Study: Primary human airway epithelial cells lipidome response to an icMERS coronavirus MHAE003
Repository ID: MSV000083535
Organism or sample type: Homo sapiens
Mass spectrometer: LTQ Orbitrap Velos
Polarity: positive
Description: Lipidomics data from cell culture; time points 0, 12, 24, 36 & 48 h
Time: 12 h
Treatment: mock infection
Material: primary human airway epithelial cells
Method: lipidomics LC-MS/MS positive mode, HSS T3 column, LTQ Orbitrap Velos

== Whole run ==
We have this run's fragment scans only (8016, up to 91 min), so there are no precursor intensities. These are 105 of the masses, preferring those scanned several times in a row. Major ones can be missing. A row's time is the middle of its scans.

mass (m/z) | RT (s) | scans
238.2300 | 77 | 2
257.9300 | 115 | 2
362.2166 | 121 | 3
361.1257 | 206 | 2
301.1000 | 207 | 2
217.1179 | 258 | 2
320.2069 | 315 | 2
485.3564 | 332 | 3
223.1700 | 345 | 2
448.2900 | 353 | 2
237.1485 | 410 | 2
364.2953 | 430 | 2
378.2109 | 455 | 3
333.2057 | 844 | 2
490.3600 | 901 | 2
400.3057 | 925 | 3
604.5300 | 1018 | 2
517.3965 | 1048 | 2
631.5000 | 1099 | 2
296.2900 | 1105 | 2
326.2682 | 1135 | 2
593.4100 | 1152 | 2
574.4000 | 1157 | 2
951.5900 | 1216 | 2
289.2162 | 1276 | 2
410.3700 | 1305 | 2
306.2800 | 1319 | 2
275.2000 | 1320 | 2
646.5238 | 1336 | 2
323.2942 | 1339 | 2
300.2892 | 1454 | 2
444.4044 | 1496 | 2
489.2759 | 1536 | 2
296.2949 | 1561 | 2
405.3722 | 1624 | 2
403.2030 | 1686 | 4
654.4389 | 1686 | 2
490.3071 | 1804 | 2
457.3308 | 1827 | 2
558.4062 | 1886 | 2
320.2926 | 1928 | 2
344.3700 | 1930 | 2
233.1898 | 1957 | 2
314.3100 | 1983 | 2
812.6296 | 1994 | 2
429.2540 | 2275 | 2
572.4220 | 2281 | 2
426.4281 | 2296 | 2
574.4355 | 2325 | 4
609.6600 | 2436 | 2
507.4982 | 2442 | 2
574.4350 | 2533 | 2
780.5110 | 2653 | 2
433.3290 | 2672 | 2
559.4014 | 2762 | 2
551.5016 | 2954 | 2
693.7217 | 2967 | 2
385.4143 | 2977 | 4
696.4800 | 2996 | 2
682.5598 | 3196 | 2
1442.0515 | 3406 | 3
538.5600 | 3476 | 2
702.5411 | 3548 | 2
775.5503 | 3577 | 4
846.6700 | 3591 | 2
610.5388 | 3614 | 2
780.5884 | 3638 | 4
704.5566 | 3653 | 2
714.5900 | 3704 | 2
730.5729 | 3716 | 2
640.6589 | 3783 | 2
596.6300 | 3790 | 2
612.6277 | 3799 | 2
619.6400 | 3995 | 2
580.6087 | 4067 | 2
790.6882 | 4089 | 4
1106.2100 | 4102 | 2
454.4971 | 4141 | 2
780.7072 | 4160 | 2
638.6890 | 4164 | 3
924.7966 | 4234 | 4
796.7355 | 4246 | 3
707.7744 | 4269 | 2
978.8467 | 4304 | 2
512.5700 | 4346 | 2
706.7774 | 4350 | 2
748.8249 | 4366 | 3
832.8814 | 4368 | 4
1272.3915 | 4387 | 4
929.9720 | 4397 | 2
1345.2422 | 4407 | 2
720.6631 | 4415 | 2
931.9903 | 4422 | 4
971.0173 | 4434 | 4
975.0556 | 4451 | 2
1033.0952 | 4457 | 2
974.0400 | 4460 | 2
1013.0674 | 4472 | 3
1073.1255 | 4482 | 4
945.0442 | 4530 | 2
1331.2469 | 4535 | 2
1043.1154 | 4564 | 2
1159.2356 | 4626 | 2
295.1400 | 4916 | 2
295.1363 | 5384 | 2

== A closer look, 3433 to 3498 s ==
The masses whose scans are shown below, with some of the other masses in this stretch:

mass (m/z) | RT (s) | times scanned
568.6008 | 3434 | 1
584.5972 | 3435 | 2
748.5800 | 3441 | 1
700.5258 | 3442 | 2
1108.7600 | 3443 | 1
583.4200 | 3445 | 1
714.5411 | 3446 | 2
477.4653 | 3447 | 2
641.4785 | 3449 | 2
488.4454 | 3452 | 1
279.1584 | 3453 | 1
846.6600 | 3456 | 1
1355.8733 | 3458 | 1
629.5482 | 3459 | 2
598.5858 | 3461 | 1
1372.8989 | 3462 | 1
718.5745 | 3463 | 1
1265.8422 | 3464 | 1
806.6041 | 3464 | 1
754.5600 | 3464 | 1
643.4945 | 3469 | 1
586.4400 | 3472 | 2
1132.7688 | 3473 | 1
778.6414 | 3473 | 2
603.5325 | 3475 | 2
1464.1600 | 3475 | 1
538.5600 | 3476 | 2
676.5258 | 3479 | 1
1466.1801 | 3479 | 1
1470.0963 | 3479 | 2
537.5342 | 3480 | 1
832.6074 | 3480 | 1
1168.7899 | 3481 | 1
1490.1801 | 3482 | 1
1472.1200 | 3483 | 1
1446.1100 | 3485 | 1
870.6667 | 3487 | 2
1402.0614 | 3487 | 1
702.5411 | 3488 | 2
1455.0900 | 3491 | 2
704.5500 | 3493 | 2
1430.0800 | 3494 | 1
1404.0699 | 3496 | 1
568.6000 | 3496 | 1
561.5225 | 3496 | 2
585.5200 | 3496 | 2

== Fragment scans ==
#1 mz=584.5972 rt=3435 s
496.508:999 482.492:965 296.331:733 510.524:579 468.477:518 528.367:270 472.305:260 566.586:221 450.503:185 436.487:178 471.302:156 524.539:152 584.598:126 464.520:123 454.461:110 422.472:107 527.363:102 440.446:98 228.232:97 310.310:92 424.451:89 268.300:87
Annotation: Ion formula probably C37H78NO3+. (p = 0.64).
Peak assignments:
- 584.598 C37H78NO3+ precursor
- 566.586 C37H76NO2+
- 524.539 C34H70NO2+
- 510.524 C33H68NO2+
- 496.508 C32H66NO2+
- 482.492 C31H64NO2+
- 468.477 C30H62NO2+
- 464.520 C32H66N+
- 454.461 C29H60NO2+
- 450.503 C31H64N+
- 440.446 C28H58NO2+
- 436.487 C30H62N+
- 424.451 C28H58NO+
- 422.472 C29H60N+
- 310.310 C20H40NO+
- 296.331 C20H42N+
- 268.300 C18H38N+
- 228.232 C14H30NO+

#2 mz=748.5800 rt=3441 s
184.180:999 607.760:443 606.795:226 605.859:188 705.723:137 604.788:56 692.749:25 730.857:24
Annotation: Ion formula probably C41H83NO8P+. This scan alone may not settle the call. Some main peaks are unassigned, so the spectrum may be mixed.

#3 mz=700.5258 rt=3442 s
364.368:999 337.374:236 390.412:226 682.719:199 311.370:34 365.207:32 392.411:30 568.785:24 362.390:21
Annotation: Tentatively the lipid PE 34:1 (C39H76NO8P, [M+H-H2O]+). (p = 0.59).
Peak assignments:
- 390.412 C27H52N+

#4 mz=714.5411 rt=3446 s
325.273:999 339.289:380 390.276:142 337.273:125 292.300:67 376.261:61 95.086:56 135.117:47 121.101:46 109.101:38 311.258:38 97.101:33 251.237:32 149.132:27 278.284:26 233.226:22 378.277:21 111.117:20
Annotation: Ion C40H77NO7P+, likely [M+H]+ of C40H76NO7P; structure open. (p = 0.99). Likely class: Glycerophospholipids.
Peak assignments:
- 339.289 C21H39O3+
- 337.273 C21H37O3+
- 325.273 C20H37O3+
- 292.300 C20H38N+
- 135.117 C10H15+
- 121.101 C9H13+
- 95.086 C7H11+

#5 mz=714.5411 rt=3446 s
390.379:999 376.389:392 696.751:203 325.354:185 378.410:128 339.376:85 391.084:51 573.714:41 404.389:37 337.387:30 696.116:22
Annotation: Composition C40H77NO7P+; not identified further. This scan alone may not settle the call. Some main peaks are unassigned, so the spectrum may be mixed.

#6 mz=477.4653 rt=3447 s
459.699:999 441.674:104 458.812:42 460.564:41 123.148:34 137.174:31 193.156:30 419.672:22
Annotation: Composition C32H61O2+; not identified further. This scan alone may not settle the call. Some main peaks are unassigned, so the spectrum may be mixed.

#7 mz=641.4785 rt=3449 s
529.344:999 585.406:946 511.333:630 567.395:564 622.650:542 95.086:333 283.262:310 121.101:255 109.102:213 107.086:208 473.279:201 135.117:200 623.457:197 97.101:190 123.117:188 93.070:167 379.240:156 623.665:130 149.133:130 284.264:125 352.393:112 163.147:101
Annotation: By mass alone: 149.133 C11H17+, 135.117 C10H15+, 123.117 C9H15+, 121.101 C9H13+, 109.102 C8H13+, 107.086 C8H11+, 97.101 C7H13+, 95.086 C7H11+, 93.070 C7H9+. No confident formula. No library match.

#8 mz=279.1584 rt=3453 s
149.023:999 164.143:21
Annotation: [M+H]+ of C16H22O4; a weak lead is Dibutyl phthalate, CCCCOC(=O)c1ccccc1C(=O)OCCCC or something close to it. (p = 0.52). Likely class: Benzene and substituted derivatives.
Peak assignments:
- 149.023 C8H5O3+

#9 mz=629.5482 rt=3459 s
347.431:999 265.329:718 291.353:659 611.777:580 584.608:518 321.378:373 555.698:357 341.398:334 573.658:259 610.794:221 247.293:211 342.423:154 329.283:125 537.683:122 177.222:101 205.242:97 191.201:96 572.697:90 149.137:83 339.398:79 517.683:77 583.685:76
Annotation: Ion formula probably C41H73O4+.

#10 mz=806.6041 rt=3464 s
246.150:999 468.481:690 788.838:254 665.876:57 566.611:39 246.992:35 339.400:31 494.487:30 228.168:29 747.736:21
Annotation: Tentatively the lipid PE 42:4 (C47H86NO8P, [M+H-H2O]+). This scan alone may not settle the call. (p = 0.69).
Peak assignments:
- 246.150 C15H20NO2+

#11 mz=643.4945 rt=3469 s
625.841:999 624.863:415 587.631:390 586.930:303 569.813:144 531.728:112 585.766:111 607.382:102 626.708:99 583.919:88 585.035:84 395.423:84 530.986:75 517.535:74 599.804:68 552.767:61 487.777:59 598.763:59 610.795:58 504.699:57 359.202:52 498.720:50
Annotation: Ion formula probably C40H67O6+. This scan alone may not settle the call.

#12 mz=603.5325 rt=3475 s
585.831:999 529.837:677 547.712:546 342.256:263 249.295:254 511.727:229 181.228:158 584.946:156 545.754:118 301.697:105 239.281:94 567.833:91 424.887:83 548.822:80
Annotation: Ion formula probably C39H71O4+. This scan alone may not settle the call.

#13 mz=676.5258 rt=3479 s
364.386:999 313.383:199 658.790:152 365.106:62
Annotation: Composition C37H75NO7P+; not identified further. This scan alone may not settle the call. Some main peaks are unassigned, so the spectrum may be mixed.

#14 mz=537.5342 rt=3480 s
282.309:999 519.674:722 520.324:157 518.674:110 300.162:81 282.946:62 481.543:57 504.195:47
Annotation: Ion formula probably C34H69N2O2+. This scan alone may not settle the call. Some main peaks are unassigned, so the spectrum may be mixed.

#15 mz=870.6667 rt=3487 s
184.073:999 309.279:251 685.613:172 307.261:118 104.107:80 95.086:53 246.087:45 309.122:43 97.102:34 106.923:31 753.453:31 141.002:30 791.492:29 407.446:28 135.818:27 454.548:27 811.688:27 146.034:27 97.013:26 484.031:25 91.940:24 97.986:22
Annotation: By mass alone: 104.107 C5H14NO+, 95.086 C7H11+. No confident formula. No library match.

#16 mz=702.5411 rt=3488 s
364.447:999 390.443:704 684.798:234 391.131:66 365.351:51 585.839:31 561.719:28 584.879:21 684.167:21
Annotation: Ion formula probably C39H77NO7P+. Some main peaks are unassigned, so the spectrum may be mixed.

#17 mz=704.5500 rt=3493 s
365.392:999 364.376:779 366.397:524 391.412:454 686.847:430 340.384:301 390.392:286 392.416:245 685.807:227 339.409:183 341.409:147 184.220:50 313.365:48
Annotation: Ion formula probably C39H77NO7P+. What was isolated is the M+2 isotope of that ion.

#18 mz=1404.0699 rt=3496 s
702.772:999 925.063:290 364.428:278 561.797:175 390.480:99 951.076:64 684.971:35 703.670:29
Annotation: Ion formula probably C78H153N2O14P2+. This ion alone may not settle the call. Some main peaks are unassigned, so the spectrum may be mixed.

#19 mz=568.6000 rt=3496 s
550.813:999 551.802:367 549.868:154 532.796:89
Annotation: Reads as inorganic or metal-containing ion. (p = 0.80)

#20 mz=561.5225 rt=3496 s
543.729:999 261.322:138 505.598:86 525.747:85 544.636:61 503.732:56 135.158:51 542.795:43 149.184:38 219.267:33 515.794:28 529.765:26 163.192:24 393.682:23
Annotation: Ion formula probably C37H69O3+. This scan alone may not settle the call. Some main peaks are unassigned, so the spectrum may be mixed.

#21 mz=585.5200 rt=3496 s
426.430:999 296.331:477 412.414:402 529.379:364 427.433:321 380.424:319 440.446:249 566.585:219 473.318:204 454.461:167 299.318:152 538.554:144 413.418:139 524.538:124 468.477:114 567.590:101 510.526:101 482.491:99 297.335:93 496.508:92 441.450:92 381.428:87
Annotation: Formula candidates: C34H69N2O5+, score 0.09. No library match.

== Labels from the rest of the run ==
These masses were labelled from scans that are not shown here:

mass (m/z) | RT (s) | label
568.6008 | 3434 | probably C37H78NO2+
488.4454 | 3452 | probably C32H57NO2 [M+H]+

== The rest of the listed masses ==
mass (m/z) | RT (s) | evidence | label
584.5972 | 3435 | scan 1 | tentatively C37H78NO3+
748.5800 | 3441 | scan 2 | tentatively C41H83NO8P+ (the spectrum may be mixed)
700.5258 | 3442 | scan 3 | tentatively PE 34:1, C39H76NO8P [M+H-H2O]+
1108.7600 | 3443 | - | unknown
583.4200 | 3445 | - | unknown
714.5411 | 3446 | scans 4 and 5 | probably C40H76NO7P [M+H]+
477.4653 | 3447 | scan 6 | probably C32H61O2+ (the spectrum may be mixed)
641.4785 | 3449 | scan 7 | unknown
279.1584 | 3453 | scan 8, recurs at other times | tentatively Dibutyl phthalate or an isomer, C16H22O4 [M+H]+, usually a lab contaminant (perhaps background, or a peak's tail)
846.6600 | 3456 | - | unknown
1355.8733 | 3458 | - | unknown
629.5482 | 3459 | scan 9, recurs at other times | tentatively C41H73O4+ (perhaps background, or a peak's tail)
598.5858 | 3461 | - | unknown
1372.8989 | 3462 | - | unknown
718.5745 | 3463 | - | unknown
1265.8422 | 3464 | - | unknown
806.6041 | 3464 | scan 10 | tentatively PE 42:4, C47H86NO8P [M+H-H2O]+
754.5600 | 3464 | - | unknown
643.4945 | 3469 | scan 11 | tentatively C40H67O6+
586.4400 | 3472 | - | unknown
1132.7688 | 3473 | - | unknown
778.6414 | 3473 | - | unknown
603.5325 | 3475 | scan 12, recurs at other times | tentatively C39H71O4+ (perhaps background, or a peak's tail)
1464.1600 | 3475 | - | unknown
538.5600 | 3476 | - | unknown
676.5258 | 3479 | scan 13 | probably C37H75NO7P+ (the spectrum may be mixed)
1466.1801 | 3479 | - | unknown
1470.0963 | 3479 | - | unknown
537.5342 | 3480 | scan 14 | tentatively C34H69N2O2+ (the spectrum may be mixed)
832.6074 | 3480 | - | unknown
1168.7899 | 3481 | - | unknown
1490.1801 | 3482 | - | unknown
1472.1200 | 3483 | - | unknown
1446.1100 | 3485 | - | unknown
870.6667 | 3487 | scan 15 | unknown
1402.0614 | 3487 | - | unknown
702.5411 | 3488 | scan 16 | tentatively C39H77NO7P+ (the spectrum may be mixed)
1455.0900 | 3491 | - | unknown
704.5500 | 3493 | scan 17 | perhaps an isotope peak of C39H77NO7P+
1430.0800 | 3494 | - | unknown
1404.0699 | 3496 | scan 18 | tentatively C78H153N2O14P2+ (the spectrum may be mixed)
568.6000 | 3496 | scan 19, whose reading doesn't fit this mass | unknown
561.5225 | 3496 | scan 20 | tentatively C37H69O3+ (the spectrum may be mixed)
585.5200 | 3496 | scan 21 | unknown